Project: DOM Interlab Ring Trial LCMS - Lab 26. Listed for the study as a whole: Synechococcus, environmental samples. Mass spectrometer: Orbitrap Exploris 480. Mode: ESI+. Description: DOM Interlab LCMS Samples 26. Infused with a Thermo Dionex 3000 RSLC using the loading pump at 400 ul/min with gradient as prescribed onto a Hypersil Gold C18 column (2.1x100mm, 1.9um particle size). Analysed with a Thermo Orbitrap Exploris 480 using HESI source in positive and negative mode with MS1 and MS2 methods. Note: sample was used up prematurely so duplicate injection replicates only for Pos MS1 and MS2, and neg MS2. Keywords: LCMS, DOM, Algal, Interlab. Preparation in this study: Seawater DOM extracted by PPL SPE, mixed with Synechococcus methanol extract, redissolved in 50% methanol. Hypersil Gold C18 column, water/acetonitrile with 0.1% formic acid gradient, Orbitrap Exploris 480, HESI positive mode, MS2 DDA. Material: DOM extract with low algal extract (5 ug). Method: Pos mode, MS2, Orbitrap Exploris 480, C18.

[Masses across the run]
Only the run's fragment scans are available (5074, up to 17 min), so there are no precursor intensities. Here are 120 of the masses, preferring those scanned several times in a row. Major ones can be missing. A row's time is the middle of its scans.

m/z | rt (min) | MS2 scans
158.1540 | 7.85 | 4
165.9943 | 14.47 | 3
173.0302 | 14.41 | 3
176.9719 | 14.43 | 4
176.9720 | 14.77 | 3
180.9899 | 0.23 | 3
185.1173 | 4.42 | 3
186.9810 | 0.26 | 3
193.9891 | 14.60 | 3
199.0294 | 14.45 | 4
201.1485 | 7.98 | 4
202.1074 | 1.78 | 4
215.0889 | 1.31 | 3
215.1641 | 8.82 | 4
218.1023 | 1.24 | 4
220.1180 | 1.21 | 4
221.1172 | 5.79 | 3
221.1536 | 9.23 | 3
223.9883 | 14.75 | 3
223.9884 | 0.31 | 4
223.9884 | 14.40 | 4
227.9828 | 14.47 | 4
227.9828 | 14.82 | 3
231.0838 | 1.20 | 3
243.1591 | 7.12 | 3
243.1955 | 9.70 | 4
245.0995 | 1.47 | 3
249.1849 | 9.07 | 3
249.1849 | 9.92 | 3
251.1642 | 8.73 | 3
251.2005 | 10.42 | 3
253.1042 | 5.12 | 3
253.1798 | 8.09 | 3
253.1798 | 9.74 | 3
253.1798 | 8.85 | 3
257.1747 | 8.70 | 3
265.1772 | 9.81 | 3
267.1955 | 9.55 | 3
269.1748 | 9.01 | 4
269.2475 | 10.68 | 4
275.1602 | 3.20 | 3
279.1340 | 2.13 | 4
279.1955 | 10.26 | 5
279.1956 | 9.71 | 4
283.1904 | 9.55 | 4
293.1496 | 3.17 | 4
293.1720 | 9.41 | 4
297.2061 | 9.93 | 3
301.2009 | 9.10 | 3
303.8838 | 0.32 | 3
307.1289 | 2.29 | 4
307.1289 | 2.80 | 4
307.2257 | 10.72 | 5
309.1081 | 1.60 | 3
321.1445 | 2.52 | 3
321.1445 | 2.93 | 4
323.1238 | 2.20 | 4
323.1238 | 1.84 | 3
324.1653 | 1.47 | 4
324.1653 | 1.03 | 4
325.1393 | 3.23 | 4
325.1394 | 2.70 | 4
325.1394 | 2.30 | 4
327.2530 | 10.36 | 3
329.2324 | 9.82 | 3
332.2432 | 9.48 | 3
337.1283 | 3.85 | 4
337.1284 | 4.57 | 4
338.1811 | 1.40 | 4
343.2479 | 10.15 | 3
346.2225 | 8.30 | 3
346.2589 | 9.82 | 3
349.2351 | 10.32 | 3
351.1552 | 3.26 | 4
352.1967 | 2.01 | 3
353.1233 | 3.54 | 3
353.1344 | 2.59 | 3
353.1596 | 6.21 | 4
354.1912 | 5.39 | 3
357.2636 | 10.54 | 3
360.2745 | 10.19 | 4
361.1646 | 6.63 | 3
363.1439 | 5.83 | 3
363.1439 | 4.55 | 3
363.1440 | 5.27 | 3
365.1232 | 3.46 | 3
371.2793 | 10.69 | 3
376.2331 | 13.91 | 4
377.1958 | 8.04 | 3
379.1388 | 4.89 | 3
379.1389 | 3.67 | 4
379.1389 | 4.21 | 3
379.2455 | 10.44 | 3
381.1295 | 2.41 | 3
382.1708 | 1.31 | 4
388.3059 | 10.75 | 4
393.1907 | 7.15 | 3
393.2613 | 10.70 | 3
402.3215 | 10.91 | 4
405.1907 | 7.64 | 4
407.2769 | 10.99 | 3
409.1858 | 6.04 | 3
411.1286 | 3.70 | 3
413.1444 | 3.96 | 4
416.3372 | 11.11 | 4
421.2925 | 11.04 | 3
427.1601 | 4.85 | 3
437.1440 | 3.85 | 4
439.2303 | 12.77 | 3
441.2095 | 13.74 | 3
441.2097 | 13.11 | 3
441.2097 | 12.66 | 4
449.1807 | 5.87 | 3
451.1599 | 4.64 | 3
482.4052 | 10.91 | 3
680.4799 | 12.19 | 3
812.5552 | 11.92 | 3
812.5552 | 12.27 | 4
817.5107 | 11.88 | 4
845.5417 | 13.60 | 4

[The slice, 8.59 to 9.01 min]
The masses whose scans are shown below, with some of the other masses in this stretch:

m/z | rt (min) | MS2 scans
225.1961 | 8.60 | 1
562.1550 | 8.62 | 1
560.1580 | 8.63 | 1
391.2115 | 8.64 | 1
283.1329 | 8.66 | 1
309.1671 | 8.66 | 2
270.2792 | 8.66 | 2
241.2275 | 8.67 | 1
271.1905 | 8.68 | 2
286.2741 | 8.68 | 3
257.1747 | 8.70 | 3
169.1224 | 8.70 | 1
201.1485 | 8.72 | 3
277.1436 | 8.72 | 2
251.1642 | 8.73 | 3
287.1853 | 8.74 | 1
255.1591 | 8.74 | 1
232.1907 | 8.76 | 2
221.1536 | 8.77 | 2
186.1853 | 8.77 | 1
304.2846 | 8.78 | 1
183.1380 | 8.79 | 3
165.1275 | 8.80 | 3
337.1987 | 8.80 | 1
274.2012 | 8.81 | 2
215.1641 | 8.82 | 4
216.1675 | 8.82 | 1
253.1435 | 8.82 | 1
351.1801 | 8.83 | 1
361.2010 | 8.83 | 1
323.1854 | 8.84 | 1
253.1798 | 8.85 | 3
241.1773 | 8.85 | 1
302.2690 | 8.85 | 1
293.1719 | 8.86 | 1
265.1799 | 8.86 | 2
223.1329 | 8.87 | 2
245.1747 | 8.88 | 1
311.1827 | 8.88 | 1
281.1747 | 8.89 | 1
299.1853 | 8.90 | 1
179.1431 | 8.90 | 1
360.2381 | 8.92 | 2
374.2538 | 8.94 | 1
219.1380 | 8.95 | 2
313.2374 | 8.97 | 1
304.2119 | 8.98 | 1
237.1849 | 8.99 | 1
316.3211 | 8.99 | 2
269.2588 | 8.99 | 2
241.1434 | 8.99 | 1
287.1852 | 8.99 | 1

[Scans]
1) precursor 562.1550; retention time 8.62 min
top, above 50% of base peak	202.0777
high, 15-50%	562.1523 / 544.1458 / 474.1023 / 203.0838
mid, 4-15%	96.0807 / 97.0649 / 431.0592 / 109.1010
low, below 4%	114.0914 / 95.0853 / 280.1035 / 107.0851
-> Low-mass fragments fit 97.0649 C6H9O+, 96.0807 C6H10N+.

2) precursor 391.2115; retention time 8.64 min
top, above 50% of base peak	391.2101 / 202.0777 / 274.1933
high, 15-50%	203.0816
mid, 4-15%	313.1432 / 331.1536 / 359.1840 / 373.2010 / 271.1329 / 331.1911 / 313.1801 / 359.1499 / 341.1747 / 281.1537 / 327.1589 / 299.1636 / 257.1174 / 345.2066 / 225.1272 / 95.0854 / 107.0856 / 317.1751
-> The ion is C22H31O6+. Estimated probability 0.98.
Peak formulas, by exact mass: 391.2101 C22H31O6+ precursor; 373.2010 C22H29O5+; 345.2066 C21H29O4+; 341.1747 C21H25O4+; 331.1911 C20H27O4+; 331.1536 C19H23O5+; 327.1589 C20H23O4+; 317.1751 C19H25O4+; 313.1801 C20H25O3+; 313.1432 C19H21O4+; 299.1636 C19H23O3+; 281.1537 C19H21O2+; 274.1933 C18H26O2+•; 271.1329 C17H19O3+; 257.1174 C16H17O3+; 225.1272 C16H17O+; 107.0856 C8H11+; 95.0854 C7H11+

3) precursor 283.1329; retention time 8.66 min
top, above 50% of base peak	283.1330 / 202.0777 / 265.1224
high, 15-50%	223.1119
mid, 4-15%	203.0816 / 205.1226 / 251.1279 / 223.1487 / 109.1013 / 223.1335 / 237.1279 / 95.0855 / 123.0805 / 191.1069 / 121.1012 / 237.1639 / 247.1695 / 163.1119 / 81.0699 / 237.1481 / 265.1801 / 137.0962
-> The ion is C18H19O3+. Estimated probability 0.99.
Peak formulas, by exact mass: 283.1330 C18H19O3+ precursor; 265.1224 C18H17O2+; 237.1279 C17H17O+; 223.1119 C16H15O+; 191.1069 C12H15O2+; 163.1119 C11H15O+; 137.0962 C9H13O+; 121.1012 C9H13+; 109.1013 C8H13+; 95.0855 C7H11+; 81.0699 C6H9+

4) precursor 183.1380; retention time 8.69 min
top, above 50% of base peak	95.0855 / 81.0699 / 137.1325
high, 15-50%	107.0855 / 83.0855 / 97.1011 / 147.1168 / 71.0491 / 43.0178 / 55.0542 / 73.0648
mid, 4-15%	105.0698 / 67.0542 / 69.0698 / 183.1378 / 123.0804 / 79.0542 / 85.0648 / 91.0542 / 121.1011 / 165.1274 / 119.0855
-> The ion is C11H19O2+. Estimated probability 1.00.
Peak formulas, by exact mass: 183.1378 C11H19O2+ precursor; 165.1274 C11H17O+; 147.1168 C11H15+; 137.1325 C10H17+; 121.1011 C9H13+; 119.0855 C9H11+; 107.0855 C8H11+; 105.0698 C8H9+; 97.1011 C7H13+; 95.0855 C7H11+; 91.0542 C7H7+; 85.0648 C5H9O+; 83.0855 C6H11+; 81.0699 C6H9+; 79.0542 C6H7+; 73.0648 C4H9O+; 71.0491 C4H7O+; 69.0698 C5H9+; 67.0542 C5H7+; 55.0542 C4H7+; 43.0178 C2H3O+

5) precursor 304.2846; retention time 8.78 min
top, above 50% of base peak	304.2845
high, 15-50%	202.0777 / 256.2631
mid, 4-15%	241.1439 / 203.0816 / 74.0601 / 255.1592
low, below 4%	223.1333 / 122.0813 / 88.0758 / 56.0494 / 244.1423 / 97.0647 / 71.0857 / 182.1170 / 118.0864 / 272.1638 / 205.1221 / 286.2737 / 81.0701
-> Ion formula probably C17H38NO3+. The call may need more than this one scan.

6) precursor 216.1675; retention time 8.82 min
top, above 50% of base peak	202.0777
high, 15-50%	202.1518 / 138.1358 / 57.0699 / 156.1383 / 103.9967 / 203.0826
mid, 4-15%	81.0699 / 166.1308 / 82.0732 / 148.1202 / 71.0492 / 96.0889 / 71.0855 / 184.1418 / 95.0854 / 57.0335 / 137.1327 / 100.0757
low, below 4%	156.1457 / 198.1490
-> The ion is C12H23O3+. What was isolated is the M+1 isotope of that ion.

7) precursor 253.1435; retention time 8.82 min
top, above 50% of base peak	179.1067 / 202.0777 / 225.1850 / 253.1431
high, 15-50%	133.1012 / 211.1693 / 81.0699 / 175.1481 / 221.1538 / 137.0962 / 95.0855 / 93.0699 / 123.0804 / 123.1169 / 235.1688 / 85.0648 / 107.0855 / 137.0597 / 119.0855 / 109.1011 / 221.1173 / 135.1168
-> Likely formula C14H20O4 ([M+H]+, ion C14H21O4+). Estimated probability 0.92.
Peak formulas, by exact mass: 253.1431 C14H21O4+ precursor; 221.1173 C13H17O3+; 179.1067 C11H15O2+; 175.1481 C13H19+; 137.0962 C9H13O+; 137.0597 C8H9O2+; 135.1168 C10H15+; 133.1012 C10H13+; 123.1169 C9H15+; 119.0855 C9H11+; 109.1011 C8H13+; 107.0855 C8H11+; 95.0855 C7H11+; 93.0699 C7H9+; 85.0648 C5H9O+; 81.0699 C6H9+

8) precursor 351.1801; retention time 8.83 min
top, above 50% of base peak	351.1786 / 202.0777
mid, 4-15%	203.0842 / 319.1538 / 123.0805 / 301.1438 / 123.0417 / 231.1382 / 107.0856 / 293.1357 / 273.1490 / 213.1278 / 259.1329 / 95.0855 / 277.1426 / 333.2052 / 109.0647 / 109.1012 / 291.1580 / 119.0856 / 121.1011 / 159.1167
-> Ion formula probably C19H27O6+. This ion alone may not settle the call. Estimated probability 0.80.
Peak formulas, by exact mass: 351.1786 C19H27O6+ precursor; 319.1538 C18H23O5+; 301.1438 C18H21O4+; 277.1426 C16H21O4+; 273.1490 C17H21O3+; 259.1329 C16H19O3+; 231.1382 C15H19O2+; 213.1278 C15H17O+; 159.1167 C12H15+; 121.1011 C9H13+; 119.0856 C9H11+; 109.1012 C8H13+; 109.0647 C7H9O+; 107.0856 C8H11+; 95.0855 C7H11+

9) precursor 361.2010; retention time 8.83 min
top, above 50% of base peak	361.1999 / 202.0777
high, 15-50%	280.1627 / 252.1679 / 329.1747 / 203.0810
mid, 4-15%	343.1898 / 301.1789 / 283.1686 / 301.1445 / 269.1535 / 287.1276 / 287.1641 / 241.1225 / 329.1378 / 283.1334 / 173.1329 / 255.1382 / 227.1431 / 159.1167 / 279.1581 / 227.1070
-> Ion formula probably C21H29O5+.

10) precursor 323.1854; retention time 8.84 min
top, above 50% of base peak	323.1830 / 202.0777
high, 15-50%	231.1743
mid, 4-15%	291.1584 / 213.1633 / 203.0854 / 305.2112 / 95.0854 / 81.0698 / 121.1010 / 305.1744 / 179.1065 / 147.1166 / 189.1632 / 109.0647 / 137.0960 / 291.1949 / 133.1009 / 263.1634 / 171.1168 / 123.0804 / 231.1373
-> Tentative formulas, best first: C18H27O5+ 0.85. Top candidate: [M+H]+ of C18H26O5. Under C18H27O5+: fragment formulas: 305.1744 C18H25O4+, 291.1584 C17H23O4+, 263.1634 C16H23O3+, 231.1743 C16H23O+, 231.1373 C15H19O2+, 213.1633 C16H21+, 189.1632 C14H21+, 179.1065 C11H15O2+, 171.1168 C13H15+, 147.1166 C11H15+, 137.0960 C9H13O+, 133.1009 C10H13+, 121.1010 C9H13+, 109.0647 C7H9O+, 95.0854 C7H11+, 81.0698 C6H9+. Precursor loses H2O to 305.1744, CH4O to 291.1584, C2H4O2 to 263.1634.

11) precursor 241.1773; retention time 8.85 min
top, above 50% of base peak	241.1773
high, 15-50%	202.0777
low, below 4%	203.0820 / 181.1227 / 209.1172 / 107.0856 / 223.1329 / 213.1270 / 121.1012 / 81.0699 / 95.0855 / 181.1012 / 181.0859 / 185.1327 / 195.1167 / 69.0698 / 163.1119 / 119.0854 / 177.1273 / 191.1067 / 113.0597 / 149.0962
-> Unknown.

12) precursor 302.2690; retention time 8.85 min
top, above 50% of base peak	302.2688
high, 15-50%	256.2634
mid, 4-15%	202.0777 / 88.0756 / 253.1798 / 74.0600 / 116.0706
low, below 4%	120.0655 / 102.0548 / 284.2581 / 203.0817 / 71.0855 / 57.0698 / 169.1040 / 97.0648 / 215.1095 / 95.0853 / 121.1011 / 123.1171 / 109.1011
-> Likely formula C17H35NO3 ([M+H]+, ion C17H36NO3+). Estimated probability 0.99. Class: Carboxylic acids and derivatives.
Peak formulas, by exact mass: 302.2688 C17H36NO3+ precursor; 284.2581 C17H34NO2+; 256.2634 C16H34NO+; 120.0655 C4H10NO3+; 116.0706 C5H10NO2+; 102.0548 C4H8NO2+; 97.0648 C6H9O+; 88.0756 C4H10NO+; 74.0600 C3H8NO+; 71.0855 C5H11+; 57.0698 C4H9+

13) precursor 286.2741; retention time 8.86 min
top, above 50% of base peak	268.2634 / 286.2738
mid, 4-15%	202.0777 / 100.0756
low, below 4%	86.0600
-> Likely formula C17H35NO2 ([M+H]+, ion C17H36NO2+). Estimated probability 0.88.
Peak formulas, by exact mass: 286.2738 C17H36NO2+ precursor; 268.2634 C17H34NO+; 100.0756 C5H10NO+

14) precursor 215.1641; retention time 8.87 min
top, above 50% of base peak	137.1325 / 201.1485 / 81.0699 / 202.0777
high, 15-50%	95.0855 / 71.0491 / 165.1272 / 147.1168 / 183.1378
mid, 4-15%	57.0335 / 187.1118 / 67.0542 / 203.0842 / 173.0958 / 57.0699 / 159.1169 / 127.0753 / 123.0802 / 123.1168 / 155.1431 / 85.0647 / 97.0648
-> Likely formula C12H22O3 ([M+H]+, ion C12H23O3+). Estimated probability 0.94.
Peak formulas, by exact mass: 201.1485 C11H21O3+; 183.1378 C11H19O2+; 165.1272 C11H17O+; 155.1431 C10H19O+; 147.1168 C11H15+; 137.1325 C10H17+; 127.0753 C7H11O2+; 123.1168 C9H15+; 97.0648 C6H9O+; 95.0855 C7H11+; 85.0647 C5H9O+; 81.0699 C6H9+; 71.0491 C4H7O+; 67.0542 C5H7+; 57.0699 C4H9+; 57.0335 C3H5O+

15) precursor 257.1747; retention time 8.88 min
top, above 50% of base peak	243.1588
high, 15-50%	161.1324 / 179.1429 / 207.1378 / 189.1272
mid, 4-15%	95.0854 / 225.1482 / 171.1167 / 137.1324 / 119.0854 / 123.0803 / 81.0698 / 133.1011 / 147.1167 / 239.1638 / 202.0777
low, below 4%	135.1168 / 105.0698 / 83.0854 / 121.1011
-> The ion is C14H25O4+. Estimated probability 1.00.
Peak formulas, by exact mass: 243.1588 C13H23O4+; 239.1638 C14H23O3+; 225.1482 C13H21O3+; 207.1378 C13H19O2+; 189.1272 C13H17O+; 179.1429 C12H19O+; 171.1167 C13H15+; 161.1324 C12H17+; 147.1167 C11H15+; 137.1324 C10H17+; 133.1011 C10H13+; 119.0854 C9H11+; 95.0854 C7H11+; 81.0698 C6H9+

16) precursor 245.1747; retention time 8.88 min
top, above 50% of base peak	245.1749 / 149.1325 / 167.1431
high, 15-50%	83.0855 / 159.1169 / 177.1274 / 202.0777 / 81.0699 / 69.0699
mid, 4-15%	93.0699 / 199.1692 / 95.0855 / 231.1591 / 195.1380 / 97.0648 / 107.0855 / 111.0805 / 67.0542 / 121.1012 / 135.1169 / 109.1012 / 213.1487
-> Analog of Dodecanedioic acid (O=C(O)CCCCCCCCCCC(=O)O); mass difference +14.0157, +CH2. Likely C13H24O4, observed as [M+H]+. Most simply one more CH2 (methylated form or homolog), position undetermined. Treat the relationship as a lead only.
Peak formulas, by exact mass: 245.1749 C13H25O4+ precursor; 231.1591 C12H23O4+; 213.1487 C12H21O3+; 199.1692 C12H23O2+; 195.1380 C12H19O2+; 177.1274 C12H17O+; 167.1431 C11H19O+; 159.1169 C12H15+; 149.1325 C11H17+; 135.1169 C10H15+; 121.1012 C9H13+; 111.0805 C7H11O+; 109.1012 C8H13+; 107.0855 C8H11+; 97.0648 C6H9O+; 95.0855 C7H11+; 93.0699 C7H9+; 83.0855 C6H11+; 81.0699 C6H9+; 69.0699 C5H9+; 67.0542 C5H7+

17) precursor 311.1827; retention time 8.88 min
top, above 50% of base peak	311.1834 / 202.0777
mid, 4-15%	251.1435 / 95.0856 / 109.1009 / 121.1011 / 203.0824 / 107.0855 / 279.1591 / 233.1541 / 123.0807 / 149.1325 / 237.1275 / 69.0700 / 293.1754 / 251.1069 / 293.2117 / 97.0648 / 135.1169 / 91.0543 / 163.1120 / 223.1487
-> Low-mass fragments fit 149.1325 C11H17+, 135.1169 C10H15+, 121.1011 C9H13+, 109.1009 C8H13+, 107.0855 C8H11+, 97.0648 C6H9O+, 95.0856 C7H11+, 91.0543 C7H7+, 69.0700 C5H9+.

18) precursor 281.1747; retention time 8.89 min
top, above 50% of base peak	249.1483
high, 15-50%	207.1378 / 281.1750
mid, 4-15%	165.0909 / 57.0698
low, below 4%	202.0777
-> The ion is C16H25O4+. Estimated probability 1.00.
Peak formulas, by exact mass: 281.1750 C16H25O4+ precursor; 249.1483 C15H21O3+; 207.1378 C13H19O2+; 165.0909 C10H13O2+; 57.0698 C4H9+

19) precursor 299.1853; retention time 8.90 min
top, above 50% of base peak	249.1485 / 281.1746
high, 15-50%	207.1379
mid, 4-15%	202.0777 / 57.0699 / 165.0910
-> Likely formula C16H26O5 ([M+H]+, ion C16H27O5+). Estimated probability 0.97.
Peak formulas, by exact mass: 281.1746 C16H25O4+; 249.1485 C15H21O3+; 207.1379 C13H19O2+; 165.0910 C10H13O2+; 57.0699 C4H9+

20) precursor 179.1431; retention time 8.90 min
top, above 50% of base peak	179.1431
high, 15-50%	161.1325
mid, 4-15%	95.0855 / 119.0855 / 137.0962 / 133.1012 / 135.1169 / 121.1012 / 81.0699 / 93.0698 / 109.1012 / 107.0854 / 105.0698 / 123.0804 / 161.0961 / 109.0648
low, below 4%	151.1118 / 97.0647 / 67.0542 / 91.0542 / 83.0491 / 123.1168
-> The ion is C12H19O+. Estimated probability 1.00.
Peak formulas, by exact mass: 179.1431 C12H19O+ precursor; 161.1325 C12H17+; 151.1118 C10H15O+; 137.0962 C9H13O+; 135.1169 C10H15+; 133.1012 C10H13+; 123.1168 C9H15+; 121.1012 C9H13+; 119.0855 C9H11+; 109.1012 C8H13+; 109.0648 C7H9O+; 107.0854 C8H11+; 105.0698 C8H9+; 97.0647 C6H9O+; 95.0855 C7H11+; 93.0698 C7H9+; 91.0542 C7H7+; 83.0491 C5H7O+; 81.0699 C6H9+; 67.0542 C5H7+

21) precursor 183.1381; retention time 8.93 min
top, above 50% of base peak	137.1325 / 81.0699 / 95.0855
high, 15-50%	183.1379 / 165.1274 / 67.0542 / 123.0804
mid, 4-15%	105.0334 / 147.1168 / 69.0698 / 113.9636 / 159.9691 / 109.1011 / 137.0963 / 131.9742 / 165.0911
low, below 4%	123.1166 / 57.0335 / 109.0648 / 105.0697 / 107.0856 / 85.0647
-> The ion is C11H19O2+. Estimated probability 1.00.
Peak formulas, by exact mass: 183.1379 C11H19O2+ precursor; 165.1274 C11H17O+; 147.1168 C11H15+; 137.1325 C10H17+; 137.0963 C9H13O+; 109.1011 C8H13+; 95.0855 C7H11+; 81.0699 C6H9+; 69.0698 C5H9+; 67.0542 C5H7+

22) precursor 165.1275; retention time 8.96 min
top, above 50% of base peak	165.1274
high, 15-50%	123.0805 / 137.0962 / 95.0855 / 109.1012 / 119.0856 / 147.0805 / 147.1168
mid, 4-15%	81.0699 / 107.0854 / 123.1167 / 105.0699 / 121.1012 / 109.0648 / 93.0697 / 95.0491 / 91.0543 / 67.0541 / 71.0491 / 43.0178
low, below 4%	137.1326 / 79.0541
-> The ion is C11H17O+. Estimated probability 1.00. Class: Organooxygen compounds.
Peak formulas, by exact mass: 165.1274 C11H17O+ precursor; 147.1168 C11H15+; 137.1326 C10H17+; 137.0962 C9H13O+; 123.1167 C9H15+; 121.1012 C9H13+; 119.0856 C9H11+; 109.1012 C8H13+; 109.0648 C7H9O+; 107.0854 C8H11+; 105.0699 C8H9+; 95.0855 C7H11+; 95.0491 C6H7O+; 93.0697 C7H9+; 91.0543 C7H7+; 81.0699 C6H9+; 79.0541 C6H7+; 71.0491 C4H7O+; 67.0541 C5H7+; 43.0178 C2H3O+

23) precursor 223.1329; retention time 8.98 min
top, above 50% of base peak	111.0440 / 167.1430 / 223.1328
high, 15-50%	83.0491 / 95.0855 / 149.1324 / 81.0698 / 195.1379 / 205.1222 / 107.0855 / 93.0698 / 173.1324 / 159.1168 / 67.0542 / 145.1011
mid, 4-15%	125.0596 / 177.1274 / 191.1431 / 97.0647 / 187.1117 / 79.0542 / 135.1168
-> The ion is C13H19O3+. May be an in-source fragment. Estimated probability 1.00.
Peak formulas, by exact mass: 223.1328 C13H19O3+ precursor; 205.1222 C13H17O2+; 195.1379 C12H19O2+; 187.1117 C13H15O+; 177.1274 C12H17O+; 167.1430 C11H19O+; 159.1168 C12H15+; 149.1324 C11H17+; 145.1011 C11H13+; 135.1168 C10H15+; 125.0596 C7H9O2+; 111.0440 C6H7O2+; 107.0855 C8H11+; 97.0647 C6H9O+; 95.0855 C7H11+; 93.0698 C7H9+; 83.0491 C5H7O+; 81.0698 C6H9+; 79.0542 C6H7+; 67.0542 C5H7+

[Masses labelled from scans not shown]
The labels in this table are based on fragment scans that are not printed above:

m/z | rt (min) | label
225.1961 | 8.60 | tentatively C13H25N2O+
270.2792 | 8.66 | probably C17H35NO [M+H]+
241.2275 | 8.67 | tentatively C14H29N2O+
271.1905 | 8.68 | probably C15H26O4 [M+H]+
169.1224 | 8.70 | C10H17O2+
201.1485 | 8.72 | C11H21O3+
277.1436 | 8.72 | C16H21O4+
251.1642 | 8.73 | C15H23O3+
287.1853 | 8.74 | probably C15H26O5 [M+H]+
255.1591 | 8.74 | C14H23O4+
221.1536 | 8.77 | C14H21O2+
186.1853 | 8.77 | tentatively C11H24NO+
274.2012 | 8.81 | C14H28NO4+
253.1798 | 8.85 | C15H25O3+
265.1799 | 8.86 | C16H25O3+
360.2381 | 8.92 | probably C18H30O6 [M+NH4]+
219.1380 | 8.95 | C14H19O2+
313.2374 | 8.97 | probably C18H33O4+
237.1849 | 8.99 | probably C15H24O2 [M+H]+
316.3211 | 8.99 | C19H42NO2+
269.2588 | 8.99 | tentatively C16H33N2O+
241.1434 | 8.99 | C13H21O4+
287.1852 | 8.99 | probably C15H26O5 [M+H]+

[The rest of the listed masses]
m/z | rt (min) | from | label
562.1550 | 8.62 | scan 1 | unknown
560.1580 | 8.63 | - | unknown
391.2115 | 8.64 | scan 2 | C22H31O6+
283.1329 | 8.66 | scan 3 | C18H19O3+
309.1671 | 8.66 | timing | probably [M+Na]+ of the molecule that gives 287.1853 (C15H26O5)
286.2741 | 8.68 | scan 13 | probably C17H35NO2 [M+H]+
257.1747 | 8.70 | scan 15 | C14H25O4+
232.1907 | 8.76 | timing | probably [M+NH4]+ of the molecule that gives 215.1641 (C12H22O3)
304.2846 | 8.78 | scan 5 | tentatively C17H38NO3+
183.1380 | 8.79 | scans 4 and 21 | C11H19O2+
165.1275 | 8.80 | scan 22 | C11H17O+
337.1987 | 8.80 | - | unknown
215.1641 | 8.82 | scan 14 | probably C12H22O3 [M+H]+
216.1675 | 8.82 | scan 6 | perhaps an isotope peak of C12H23O3+
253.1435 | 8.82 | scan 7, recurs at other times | probably C14H20O4 [M+H]+ (perhaps background, or a peak's tail)
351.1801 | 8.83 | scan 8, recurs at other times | tentatively C19H27O6+ (perhaps background, or a peak's tail)
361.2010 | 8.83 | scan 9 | tentatively C21H29O5+
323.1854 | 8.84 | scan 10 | unknown
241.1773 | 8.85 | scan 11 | unknown
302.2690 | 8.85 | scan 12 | probably C17H35NO3 [M+H]+
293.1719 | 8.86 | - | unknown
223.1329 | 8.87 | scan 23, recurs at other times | C13H19O3+ (perhaps background, or a peak's tail)
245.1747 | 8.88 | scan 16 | probably C13H24O4 [M+H]+
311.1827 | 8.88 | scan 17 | unknown
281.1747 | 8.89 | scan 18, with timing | probably [M+H-H2O]+ of the molecule that gives 299.1853 (C16H26O5)
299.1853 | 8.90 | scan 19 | probably C16H26O5 [M+H]+
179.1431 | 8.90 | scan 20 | C12H19O+
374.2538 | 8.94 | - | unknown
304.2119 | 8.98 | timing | probably [M+NH4]+ of the molecule that gives 287.1852 (C15H26O5)

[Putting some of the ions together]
- At 8.74 min, 2 masses probably come from one molecule, C15H26O5: 287.1853 [M+H]+ and 309.1671 [M+Na]+.
- At 8.82 min, 2 masses probably come from one molecule, C12H22O3: 215.1641 [M+H]+ and 232.1907 [M+NH4]+.
- At 8.90 min, 2 masses probably come from one molecule, C16H26O5: 299.1853 [M+H]+ and 281.1747 [M+H-H2O]+.
- At 8.99 min, 2 masses probably come from one molecule, C15H26O5: 287.1852 [M+H]+ and 304.2119 [M+NH4]+.